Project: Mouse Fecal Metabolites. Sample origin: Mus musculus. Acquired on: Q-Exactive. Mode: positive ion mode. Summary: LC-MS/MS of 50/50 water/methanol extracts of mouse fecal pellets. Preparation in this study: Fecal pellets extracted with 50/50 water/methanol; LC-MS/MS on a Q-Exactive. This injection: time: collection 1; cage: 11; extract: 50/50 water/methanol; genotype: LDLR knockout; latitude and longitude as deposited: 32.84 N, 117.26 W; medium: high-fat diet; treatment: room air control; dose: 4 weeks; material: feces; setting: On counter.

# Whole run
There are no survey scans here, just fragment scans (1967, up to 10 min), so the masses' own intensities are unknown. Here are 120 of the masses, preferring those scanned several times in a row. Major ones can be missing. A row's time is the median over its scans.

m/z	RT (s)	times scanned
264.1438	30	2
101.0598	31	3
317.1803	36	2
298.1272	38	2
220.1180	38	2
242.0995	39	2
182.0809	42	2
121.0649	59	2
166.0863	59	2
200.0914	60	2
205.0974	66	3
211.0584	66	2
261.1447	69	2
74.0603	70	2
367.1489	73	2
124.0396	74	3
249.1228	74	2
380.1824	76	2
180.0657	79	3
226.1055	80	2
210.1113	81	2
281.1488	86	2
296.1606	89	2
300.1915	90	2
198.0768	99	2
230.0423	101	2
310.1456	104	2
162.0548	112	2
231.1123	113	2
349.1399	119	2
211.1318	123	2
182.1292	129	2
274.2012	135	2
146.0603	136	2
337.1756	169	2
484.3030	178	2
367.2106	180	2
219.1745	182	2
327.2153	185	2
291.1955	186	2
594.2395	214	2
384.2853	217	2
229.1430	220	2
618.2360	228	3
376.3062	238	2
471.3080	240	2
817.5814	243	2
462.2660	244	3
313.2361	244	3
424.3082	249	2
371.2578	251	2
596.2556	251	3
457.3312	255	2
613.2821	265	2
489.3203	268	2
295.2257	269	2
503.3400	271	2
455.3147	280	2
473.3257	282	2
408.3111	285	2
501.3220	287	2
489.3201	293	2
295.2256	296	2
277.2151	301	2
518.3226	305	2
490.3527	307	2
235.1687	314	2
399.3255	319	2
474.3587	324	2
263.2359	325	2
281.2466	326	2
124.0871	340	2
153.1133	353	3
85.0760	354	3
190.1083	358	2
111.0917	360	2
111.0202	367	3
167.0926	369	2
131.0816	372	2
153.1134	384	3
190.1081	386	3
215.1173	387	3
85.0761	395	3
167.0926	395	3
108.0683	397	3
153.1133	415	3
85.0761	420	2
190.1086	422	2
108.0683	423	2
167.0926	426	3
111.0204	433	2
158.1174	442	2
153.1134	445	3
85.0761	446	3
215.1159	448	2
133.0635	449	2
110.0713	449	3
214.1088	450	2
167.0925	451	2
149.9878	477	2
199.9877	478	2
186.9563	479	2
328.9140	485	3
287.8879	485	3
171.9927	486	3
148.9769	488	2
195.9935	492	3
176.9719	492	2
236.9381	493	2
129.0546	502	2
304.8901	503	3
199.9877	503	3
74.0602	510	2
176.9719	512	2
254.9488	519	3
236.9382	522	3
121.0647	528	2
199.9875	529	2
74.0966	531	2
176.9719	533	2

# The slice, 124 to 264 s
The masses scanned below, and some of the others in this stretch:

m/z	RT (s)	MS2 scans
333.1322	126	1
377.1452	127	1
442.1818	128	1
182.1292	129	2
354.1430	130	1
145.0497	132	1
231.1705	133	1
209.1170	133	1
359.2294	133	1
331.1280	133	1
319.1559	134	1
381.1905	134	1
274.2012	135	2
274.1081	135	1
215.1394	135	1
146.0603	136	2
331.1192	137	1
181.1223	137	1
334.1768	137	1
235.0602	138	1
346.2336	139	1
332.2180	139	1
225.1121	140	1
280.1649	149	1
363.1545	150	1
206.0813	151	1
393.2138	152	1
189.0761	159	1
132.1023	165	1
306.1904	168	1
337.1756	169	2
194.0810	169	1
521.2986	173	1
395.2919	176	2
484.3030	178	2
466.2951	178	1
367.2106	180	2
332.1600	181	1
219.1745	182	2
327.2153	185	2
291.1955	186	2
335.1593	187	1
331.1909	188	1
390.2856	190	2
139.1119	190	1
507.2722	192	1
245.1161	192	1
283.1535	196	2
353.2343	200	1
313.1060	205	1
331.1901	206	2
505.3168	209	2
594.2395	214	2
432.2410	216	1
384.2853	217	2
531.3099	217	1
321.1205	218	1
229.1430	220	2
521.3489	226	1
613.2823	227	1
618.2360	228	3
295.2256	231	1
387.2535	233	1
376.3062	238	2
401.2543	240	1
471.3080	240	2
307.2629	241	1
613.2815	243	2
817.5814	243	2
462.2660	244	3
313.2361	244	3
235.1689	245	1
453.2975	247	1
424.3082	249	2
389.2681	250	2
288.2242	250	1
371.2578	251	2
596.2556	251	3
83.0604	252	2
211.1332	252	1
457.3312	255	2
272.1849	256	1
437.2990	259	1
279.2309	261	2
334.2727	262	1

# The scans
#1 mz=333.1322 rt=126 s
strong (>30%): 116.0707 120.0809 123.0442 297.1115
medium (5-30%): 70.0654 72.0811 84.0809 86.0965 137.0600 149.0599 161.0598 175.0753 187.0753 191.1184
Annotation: Precursor loses 2 H2O to 297.1115, C6H10O4 to 187.0753. Low-mass fragments fit 120.0809 C8H10N+, 116.0707 C5H10NO2+, 86.0965 C5H12N+, 84.0809 C5H10N+, 70.0654 C4H8N+. Often a marker: 120.0809 (phenylalanine immonium), 86.0965 (leucine or isoleucine immonium), 70.0654 (proline immonium); isomers are possible.

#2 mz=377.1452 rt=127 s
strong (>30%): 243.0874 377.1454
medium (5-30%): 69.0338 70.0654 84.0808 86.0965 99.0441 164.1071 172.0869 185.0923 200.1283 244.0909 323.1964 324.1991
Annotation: Likely Riboflavin, Cc1cc2nc3c(=O)[nH]c(=O)nc-3n(CC(O)C(O)C(O)CO)c2cc1C (C17H20N4O6, [M+H]+). (p = 0.81). Class: Pteridines and derivatives.
Structure candidates for C17H20N4O6 [M+H]+, most likely first:
  0.81 Riboflavin, Cc1cc2nc3c(=O)[nH]c(=O)nc-3n(CC(O)C(O)C(O)CO)c2cc1C
  0.04 Cc1cc2nc3[nH]c(=O)n(CC(O)C(O)C(O)CO)c(=O)c3nc2cc1C
  0.15 none of these

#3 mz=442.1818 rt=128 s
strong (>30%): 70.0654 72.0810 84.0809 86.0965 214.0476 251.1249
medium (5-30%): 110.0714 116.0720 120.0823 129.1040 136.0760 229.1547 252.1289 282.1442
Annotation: Tentative formulas, best first: C19H28N3O9+ 0.09. Low-mass fragments fit 116.0720 C5H10NO2+, 86.0965 C5H12N+, 84.0809 C5H10N+, 72.0810 C4H10N+, 70.0654 C4H8N+. Often a marker: 86.0965 (leucine or isoleucine immonium), 84.0809 (lysine or pipecolate immonium), 70.0654 (proline immonium); isomers are possible.

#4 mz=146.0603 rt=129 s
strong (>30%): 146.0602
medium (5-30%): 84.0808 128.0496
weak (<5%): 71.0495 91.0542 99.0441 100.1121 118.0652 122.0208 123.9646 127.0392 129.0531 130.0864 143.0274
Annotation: Ion formula C9H8NO+; adduct and structure open.

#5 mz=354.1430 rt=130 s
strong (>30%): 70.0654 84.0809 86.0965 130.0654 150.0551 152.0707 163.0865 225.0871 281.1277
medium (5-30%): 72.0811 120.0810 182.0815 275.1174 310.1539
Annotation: C19H20N3O4+; most likely C19H19N3O4 as [M+H]+. No structure assigned. This scan alone may not settle the call. (p = 0.74).
Structure candidates for C19H19N3O4 [M+H]+, most likely first:
  0.33 Cc1ncc(CO)c(C2NC(C(=O)O)Cc3c2[nH]c2ccccc32)c1O
  0.07 Cc1ncc(CO)c(C=NC(Cc2c[nH]c3ccccc23)C(=O)O)c1O
  0.60 none of these

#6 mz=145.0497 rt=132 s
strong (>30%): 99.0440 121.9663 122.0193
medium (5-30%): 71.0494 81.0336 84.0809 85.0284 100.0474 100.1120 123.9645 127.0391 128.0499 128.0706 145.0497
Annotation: Precursor loses H2O to 127.0391, CH2O2 to 99.0440, CH2O2 + H2O to 81.0336, C2H2O3 to 71.0494.

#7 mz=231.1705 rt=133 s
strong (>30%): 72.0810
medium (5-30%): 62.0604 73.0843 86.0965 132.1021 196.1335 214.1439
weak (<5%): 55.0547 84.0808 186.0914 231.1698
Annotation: C11H23N2O3+; most likely C11H22N2O3 as [M+H]+. No structure assigned. (p = 1.00). Class: Carboxylic acids and derivatives.
Structure candidates for C11H22N2O3 [M+H]+, most likely first:
  0.17 Valylleucine, CC(C)CC(NC(=O)C(N)C(C)C)C(=O)O
  0.11 ValylIsoleucine, CCC(C)C(NC(=O)C(N)C(C)C)C(=O)O
  0.72 none of these

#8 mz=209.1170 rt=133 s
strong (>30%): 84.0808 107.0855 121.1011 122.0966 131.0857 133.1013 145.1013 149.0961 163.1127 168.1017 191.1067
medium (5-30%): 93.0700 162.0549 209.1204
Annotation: Precursor loses H2O to 191.1067, CH2O2 to 163.1127, C2H4O2 to 149.0961, CH2O2 + H2O to 145.1013. Low-mass fragments fit 145.1013 C11H13+, 133.1013 C10H13+, 131.0857 C10H11+, 93.0700 C7H9+, 84.0808 C5H10N+. Often a marker: 84.0808 (lysine or pipecolate immonium); isomers are possible.

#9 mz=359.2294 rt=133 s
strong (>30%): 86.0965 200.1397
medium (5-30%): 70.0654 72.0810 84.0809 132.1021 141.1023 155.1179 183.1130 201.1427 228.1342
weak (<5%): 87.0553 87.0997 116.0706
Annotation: [M+H]+ of C16H30N4O5; a weak lead is Asn-Leu-Ile, CCC(C)C(NC(=O)C(CC(C)C)NC(=O)C(N)CC(N)=O)C(=O)O or something close to it. (p = 0.52) Class: Polypeptides.

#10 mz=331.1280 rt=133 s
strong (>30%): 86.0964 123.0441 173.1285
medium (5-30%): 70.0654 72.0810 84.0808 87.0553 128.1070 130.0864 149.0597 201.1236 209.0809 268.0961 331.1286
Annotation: Tentative formulas, best first: C17H19N2O5+ 0.37. Low-mass fragments fit 87.0553 C3H7N2O+, 86.0964 C5H12N+, 84.0808 C5H10N+, 72.0810 C4H10N+, 70.0654 C4H8N+. Often a marker: 86.0964 (leucine or isoleucine immonium), 84.0808 (lysine or pipecolate immonium); isomers are possible.

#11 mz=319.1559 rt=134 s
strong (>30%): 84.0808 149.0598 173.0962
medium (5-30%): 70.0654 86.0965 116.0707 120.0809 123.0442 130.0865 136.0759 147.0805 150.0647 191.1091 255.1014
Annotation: Precursor loses C6H10O4 to 173.0962. Low-mass fragments fit 120.0809 C8H10N+, 116.0707 C5H10NO2+, 86.0965 C5H12N+, 84.0808 C5H10N+, 70.0654 C4H8N+. Often a marker: 86.0965 (leucine or isoleucine immonium), 84.0808 (lysine or pipecolate immonium); isomers are possible.

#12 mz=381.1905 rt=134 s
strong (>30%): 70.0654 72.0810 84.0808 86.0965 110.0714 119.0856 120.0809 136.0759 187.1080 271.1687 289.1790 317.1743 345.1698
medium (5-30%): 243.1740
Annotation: Tentative formulas, best first: C21H25N4O3+ 0.20. Precursor loses 2 H2O to 345.1698, CH2O2 + H2O to 317.1743. Low-mass fragments fit 120.0809 C8H10N+, 86.0965 C5H12N+, 84.0808 C5H10N+, 72.0810 C4H10N+, 70.0654 C4H8N+. Often a marker: 120.0809 (phenylalanine immonium), 86.0965 (leucine or isoleucine immonium), 84.0808 (lysine or pipecolate immonium); isomers are possible.

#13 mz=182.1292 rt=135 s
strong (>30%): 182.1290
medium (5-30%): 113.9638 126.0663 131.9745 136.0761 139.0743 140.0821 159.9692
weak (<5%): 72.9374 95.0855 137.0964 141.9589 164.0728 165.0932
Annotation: C9H16N3O+; most likely C9H15N3O as [M+H]+. No structure assigned.

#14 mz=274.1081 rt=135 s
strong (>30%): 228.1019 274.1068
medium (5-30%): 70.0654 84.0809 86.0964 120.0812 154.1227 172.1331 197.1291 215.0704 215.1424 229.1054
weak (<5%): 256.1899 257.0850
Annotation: Tentative composition C15H16NO4+. (p = 0.66).
Structure candidates for C15H15NO4 [M+H]+, most likely first:
  0.36 Thyronine, NC(Cc1ccc(Oc2ccc(O)cc2)cc1)C(=O)O
  0.64 none of these

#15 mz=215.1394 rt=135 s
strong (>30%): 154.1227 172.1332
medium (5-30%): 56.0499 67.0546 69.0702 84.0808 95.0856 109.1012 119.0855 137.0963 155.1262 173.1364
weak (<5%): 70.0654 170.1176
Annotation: Likely Dethiobiotin, CC1NC(=O)NC1CCCCCC(=O)O (C10H18N2O3, [M+H]+). (p = 0.78).
Structure candidates for C10H18N2O3 [M+H]+, most likely first:
  0.78 Dethiobiotin, CC1NC(=O)NC1CCCCCC(=O)O
  0.22 none of these

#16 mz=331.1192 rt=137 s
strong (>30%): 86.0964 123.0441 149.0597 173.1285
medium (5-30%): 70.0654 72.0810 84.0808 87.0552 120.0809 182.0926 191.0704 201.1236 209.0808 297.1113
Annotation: Low-mass fragments fit 120.0809 C8H10N+, 86.0964 C5H12N+, 84.0808 C5H10N+, 72.0810 C4H10N+, 70.0654 C4H8N+. Often a marker: 86.0964 (leucine or isoleucine immonium), 84.0808 (lysine or pipecolate immonium), 70.0654 (proline immonium); isomers are possible.

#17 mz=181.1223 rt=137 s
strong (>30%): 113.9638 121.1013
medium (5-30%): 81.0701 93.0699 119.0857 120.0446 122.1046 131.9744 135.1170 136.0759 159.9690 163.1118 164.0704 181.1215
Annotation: C11H17O2+; most likely C11H16O2 as [M+H]+. No structure assigned. (p = 0.73)

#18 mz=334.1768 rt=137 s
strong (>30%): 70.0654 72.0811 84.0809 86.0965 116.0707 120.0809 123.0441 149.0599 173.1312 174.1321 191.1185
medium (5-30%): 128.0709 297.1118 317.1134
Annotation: Tentative composition C17H24N3O4+. (p = 0.56)

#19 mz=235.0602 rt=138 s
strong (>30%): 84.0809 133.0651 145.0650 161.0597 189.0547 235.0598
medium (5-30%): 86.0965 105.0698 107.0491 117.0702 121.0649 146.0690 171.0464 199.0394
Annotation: Precursor loses 2 H2O to 199.0394, CH2O2 to 189.0547, C2H2O3 to 161.0597. Low-mass fragments fit 117.0702 C9H9+, 86.0965 C5H12N+, 84.0809 C5H10N+. Often a marker: 84.0809 (lysine or pipecolate immonium); isomers are possible.

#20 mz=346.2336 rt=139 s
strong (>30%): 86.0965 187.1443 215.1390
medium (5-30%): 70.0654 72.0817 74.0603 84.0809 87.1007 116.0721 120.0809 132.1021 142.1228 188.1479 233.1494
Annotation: [M+H]+ of C16H31N3O5; a weak lead is Thr-Leu-Ile, CCC(C)C(NC(=O)C(CC(C)C)NC(=O)C(N)C(C)O)C(=O)O or something close to it. This scan alone may not settle the call. (p = 0.51)

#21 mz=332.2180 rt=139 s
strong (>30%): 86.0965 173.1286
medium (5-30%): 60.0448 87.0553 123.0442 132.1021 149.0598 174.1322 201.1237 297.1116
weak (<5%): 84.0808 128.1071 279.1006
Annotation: C15H30N3O5+; most likely C15H29N3O5 as [M+H]+. No structure assigned. (p = 0.97).
Structure candidates for C15H29N3O5 [M+H]+, most likely first:
  0.16 Ser-Ile-Ile, CCC(C)C(NC(=O)C(NC(=O)C(N)CO)C(C)CC)C(=O)O
  0.10 Ser-Ile-Leu, CCC(C)C(NC(=O)C(N)CO)C(=O)NC(CC(C)C)C(=O)O
  0.04 Ser-Leu-Leu, CC(C)CC(NC(=O)C(CC(C)C)NC(=O)C(N)CO)C(=O)O
  0.04 Ser-Leu-Ile, CCC(C)C(NC(=O)C(CC(C)C)NC(=O)C(N)CO)C(=O)O
  0.66 none of these

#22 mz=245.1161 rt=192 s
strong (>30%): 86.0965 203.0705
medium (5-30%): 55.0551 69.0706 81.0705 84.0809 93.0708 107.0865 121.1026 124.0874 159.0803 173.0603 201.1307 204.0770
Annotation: Precursor loses C3H6 to 203.0705. Low-mass fragments fit 107.0865 C8H11+, 93.0708 C7H9+, 86.0965 C5H12N+, 84.0809 C5H10N+, 55.0551 C4H7+. Often a marker: 86.0965 (leucine or isoleucine immonium), 84.0809 (lysine or pipecolate immonium); isomers are possible.

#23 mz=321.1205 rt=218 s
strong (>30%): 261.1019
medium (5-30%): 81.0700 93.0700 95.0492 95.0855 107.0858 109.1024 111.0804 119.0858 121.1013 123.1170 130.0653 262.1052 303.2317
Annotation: C19H17N2O3+; most likely C19H16N2O3 as [M+H]+. No structure assigned. (p = 0.82).
Structure candidates for C19H16N2O3 [M+H]+, most likely first:
  0.34 CC(=O)CC1(O)c2cc(C)ccc2-n2c1nc1ccccc1c2=O
  0.03 CC(=O)OC1(Cc2c[nH]c3ccccc23)Nc2ccccc2C1=O (in silico)
  0.63 none of these

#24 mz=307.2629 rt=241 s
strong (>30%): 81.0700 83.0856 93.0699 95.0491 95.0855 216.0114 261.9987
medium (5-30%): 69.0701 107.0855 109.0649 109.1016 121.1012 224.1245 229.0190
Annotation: Ion formula C20H35O2+; adduct and structure open. (p = 0.99)

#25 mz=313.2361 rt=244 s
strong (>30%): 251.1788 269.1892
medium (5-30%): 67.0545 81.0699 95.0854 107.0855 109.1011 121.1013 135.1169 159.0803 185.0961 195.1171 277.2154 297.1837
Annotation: Tentative composition C18H33O4+. Some main peaks are unassigned, so the spectrum may be mixed.

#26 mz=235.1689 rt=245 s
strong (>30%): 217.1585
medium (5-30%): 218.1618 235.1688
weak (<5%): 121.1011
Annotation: [M+H]+ of C15H22O2; a weak lead is Valerenic acid, CC(=CC1CCC(C)C2CCC(C)=C12)C(=O)O or something close to it. (p = 0.58).
Structure candidates for C15H22O2 [M+H]+, most likely first:
  0.38 Valerenic acid, CC(=CC1CCC(C)C2CCC(C)=C12)C(=O)O
  0.62 none of these

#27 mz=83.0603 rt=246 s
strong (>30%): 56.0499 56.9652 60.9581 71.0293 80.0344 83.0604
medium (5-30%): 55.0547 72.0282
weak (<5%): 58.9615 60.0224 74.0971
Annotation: Ion formula C4H7N2+; adduct and structure open. This scan alone may not settle the call. Some main peaks are unassigned, so the spectrum may be mixed.

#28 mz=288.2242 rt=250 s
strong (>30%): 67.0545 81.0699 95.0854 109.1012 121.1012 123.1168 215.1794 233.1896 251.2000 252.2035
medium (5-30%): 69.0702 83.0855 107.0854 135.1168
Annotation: Low-mass fragments fit 83.0855 C6H11+, 81.0699 C6H9+, 69.0702 C5H9+, 67.0545 C5H7+.

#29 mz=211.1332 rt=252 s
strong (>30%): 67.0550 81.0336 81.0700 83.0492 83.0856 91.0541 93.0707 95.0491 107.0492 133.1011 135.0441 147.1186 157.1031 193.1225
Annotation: Precursor loses H2O to 193.1225, 3 H2O to 157.1031, CH2O2 + H2O to 147.1186. Low-mass fragments fit 93.0707 C7H9+, 83.0856 C6H11+, 81.0700 C6H9+, 67.0550 C5H7+.

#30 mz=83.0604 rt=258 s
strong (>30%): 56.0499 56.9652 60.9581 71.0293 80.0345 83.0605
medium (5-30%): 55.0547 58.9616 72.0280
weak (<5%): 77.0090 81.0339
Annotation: Ion formula C4H7N2+; adduct and structure open. This scan alone may not settle the call. Some main peaks are unassigned, so the spectrum may be mixed.

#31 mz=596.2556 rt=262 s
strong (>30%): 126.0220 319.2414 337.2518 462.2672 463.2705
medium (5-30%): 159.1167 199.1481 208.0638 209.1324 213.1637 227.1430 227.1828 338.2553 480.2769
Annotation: [M+H]+ of C26H45NO10S2; a weak lead is 3-Sulfocholyltaurine, CC(CCC(=O)NCCS(=O)(=O)O)C1CCC2C3C(O)CC4CC(OS(=O)(=O)O)CCC4(C)C3CC(O)C12C or something close to it. (p = 0.52). Class: Steroids and steroid derivatives.
Structure candidates for C26H45NO10S2 [M+H]+, most likely first:
  0.40 3-Sulfocholyltaurine, CC(CCC(=O)NCCS(=O)(=O)O)C1CCC2C3C(O)CC4CC(OS(=O)(=O)O)CCC4(C)C3CC(O)C12C
  0.13 CC(CCC(=O)NCCS(=O)(=O)O)C1CCC2C3C(OS(=O)(=O)O)CC4CC(O)CCC4(C)C3CC(O)C12C
  0.06 CC(CCC(=O)NCCS(=O)(=O)O)C1CCC2C3C(OS(=O)(=O)O)C(O)C4CC(O)CCC4(C)C3CCC12C
  0.41 none of these

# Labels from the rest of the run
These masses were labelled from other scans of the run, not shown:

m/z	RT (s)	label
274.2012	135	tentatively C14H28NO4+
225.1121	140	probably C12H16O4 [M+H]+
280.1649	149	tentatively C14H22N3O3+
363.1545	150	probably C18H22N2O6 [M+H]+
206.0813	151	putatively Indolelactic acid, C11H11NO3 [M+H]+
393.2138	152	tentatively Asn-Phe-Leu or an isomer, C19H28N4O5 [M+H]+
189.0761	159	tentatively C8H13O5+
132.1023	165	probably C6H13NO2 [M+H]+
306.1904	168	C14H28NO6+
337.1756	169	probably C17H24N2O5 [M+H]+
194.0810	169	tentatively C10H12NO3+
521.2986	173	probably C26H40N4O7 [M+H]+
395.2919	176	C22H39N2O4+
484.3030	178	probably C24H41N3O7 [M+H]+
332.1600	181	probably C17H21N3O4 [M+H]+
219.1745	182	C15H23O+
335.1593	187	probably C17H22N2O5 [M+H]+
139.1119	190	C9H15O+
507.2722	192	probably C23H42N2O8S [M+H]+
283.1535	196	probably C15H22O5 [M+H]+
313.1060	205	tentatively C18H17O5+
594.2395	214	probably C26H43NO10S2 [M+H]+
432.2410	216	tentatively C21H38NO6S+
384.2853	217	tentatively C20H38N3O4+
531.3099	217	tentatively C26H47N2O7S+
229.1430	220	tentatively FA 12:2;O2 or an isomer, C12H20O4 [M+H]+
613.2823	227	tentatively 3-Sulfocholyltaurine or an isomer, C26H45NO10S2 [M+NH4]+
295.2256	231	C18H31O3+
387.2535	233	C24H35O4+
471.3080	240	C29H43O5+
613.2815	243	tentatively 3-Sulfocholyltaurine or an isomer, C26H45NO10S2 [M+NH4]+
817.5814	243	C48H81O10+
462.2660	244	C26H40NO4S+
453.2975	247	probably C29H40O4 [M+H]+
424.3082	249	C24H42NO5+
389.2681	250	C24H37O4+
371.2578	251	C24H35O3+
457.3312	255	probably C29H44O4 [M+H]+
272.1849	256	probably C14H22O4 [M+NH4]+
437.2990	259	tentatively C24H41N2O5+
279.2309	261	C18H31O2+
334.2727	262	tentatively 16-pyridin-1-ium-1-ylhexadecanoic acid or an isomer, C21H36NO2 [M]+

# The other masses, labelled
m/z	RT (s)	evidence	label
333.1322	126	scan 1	unknown
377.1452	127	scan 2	likely Riboflavin, C17H20N4O6 [M+H]+
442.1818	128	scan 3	unknown
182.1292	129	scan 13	probably C9H15N3O [M+H]+
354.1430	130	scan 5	probably C19H19N3O4 [M+H]+
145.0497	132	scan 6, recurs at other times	unknown (perhaps background, or a peak's tail)
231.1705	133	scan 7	probably C11H22N2O3 [M+H]+
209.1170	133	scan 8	unknown
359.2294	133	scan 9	tentatively Asn-Leu-Ile or an isomer, C16H30N4O5 [M+H]+
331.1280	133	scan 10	unknown
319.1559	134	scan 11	unknown
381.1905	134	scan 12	unknown
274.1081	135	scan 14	tentatively C15H16NO4+
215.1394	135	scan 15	likely Dethiobiotin, C10H18N2O3 [M+H]+
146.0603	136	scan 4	probably C9H8NO+
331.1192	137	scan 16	unknown
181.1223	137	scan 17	probably C11H16O2 [M+H]+
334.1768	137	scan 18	tentatively C17H24N3O4+
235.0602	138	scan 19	unknown
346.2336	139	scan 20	tentatively Thr-Leu-Ile or an isomer, C16H31N3O5 [M+H]+
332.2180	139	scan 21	probably C15H29N3O5 [M+H]+
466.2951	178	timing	probably [M+H-H2O]+ of the molecule that gives 484.3030 (C24H41N3O7)
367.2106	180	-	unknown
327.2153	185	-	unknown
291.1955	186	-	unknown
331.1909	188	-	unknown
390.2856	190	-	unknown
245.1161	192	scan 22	unknown
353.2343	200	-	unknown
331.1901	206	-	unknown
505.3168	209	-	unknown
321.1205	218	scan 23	probably C19H16N2O3 [M+H]+
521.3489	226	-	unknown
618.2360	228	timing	probably [M+Na]+ of the molecule that gives 613.2823 (tentatively 3-Sulfocholyltaurine or an isomer)
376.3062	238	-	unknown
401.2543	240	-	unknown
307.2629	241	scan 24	C20H35O2+
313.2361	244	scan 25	tentatively C18H33O4+ (the spectrum may be mixed)
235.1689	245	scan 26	tentatively Valerenic acid or an isomer, C15H22O2 [M+H]+
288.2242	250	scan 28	unknown
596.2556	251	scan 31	tentatively 3-Sulfocholyltaurine or an isomer, C26H45NO10S2 [M+H]+
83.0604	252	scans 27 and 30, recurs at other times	probably C4H7N2+ (the spectrum may be mixed) (perhaps background, or a peak's tail)
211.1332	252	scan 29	unknown

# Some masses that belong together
- At 178 s, 2 masses probably come from one molecule, C24H41N3O7: 484.3030 [M+H]+ and 466.2951 [M+H-H2O]+.
- At 227 s, 2 masses probably come from one molecule, tentatively 3-Sulfocholyltaurine or an isomer (C26H45NO10S2): 613.2823 [M+NH4]+ and 618.2360 [M+Na]+.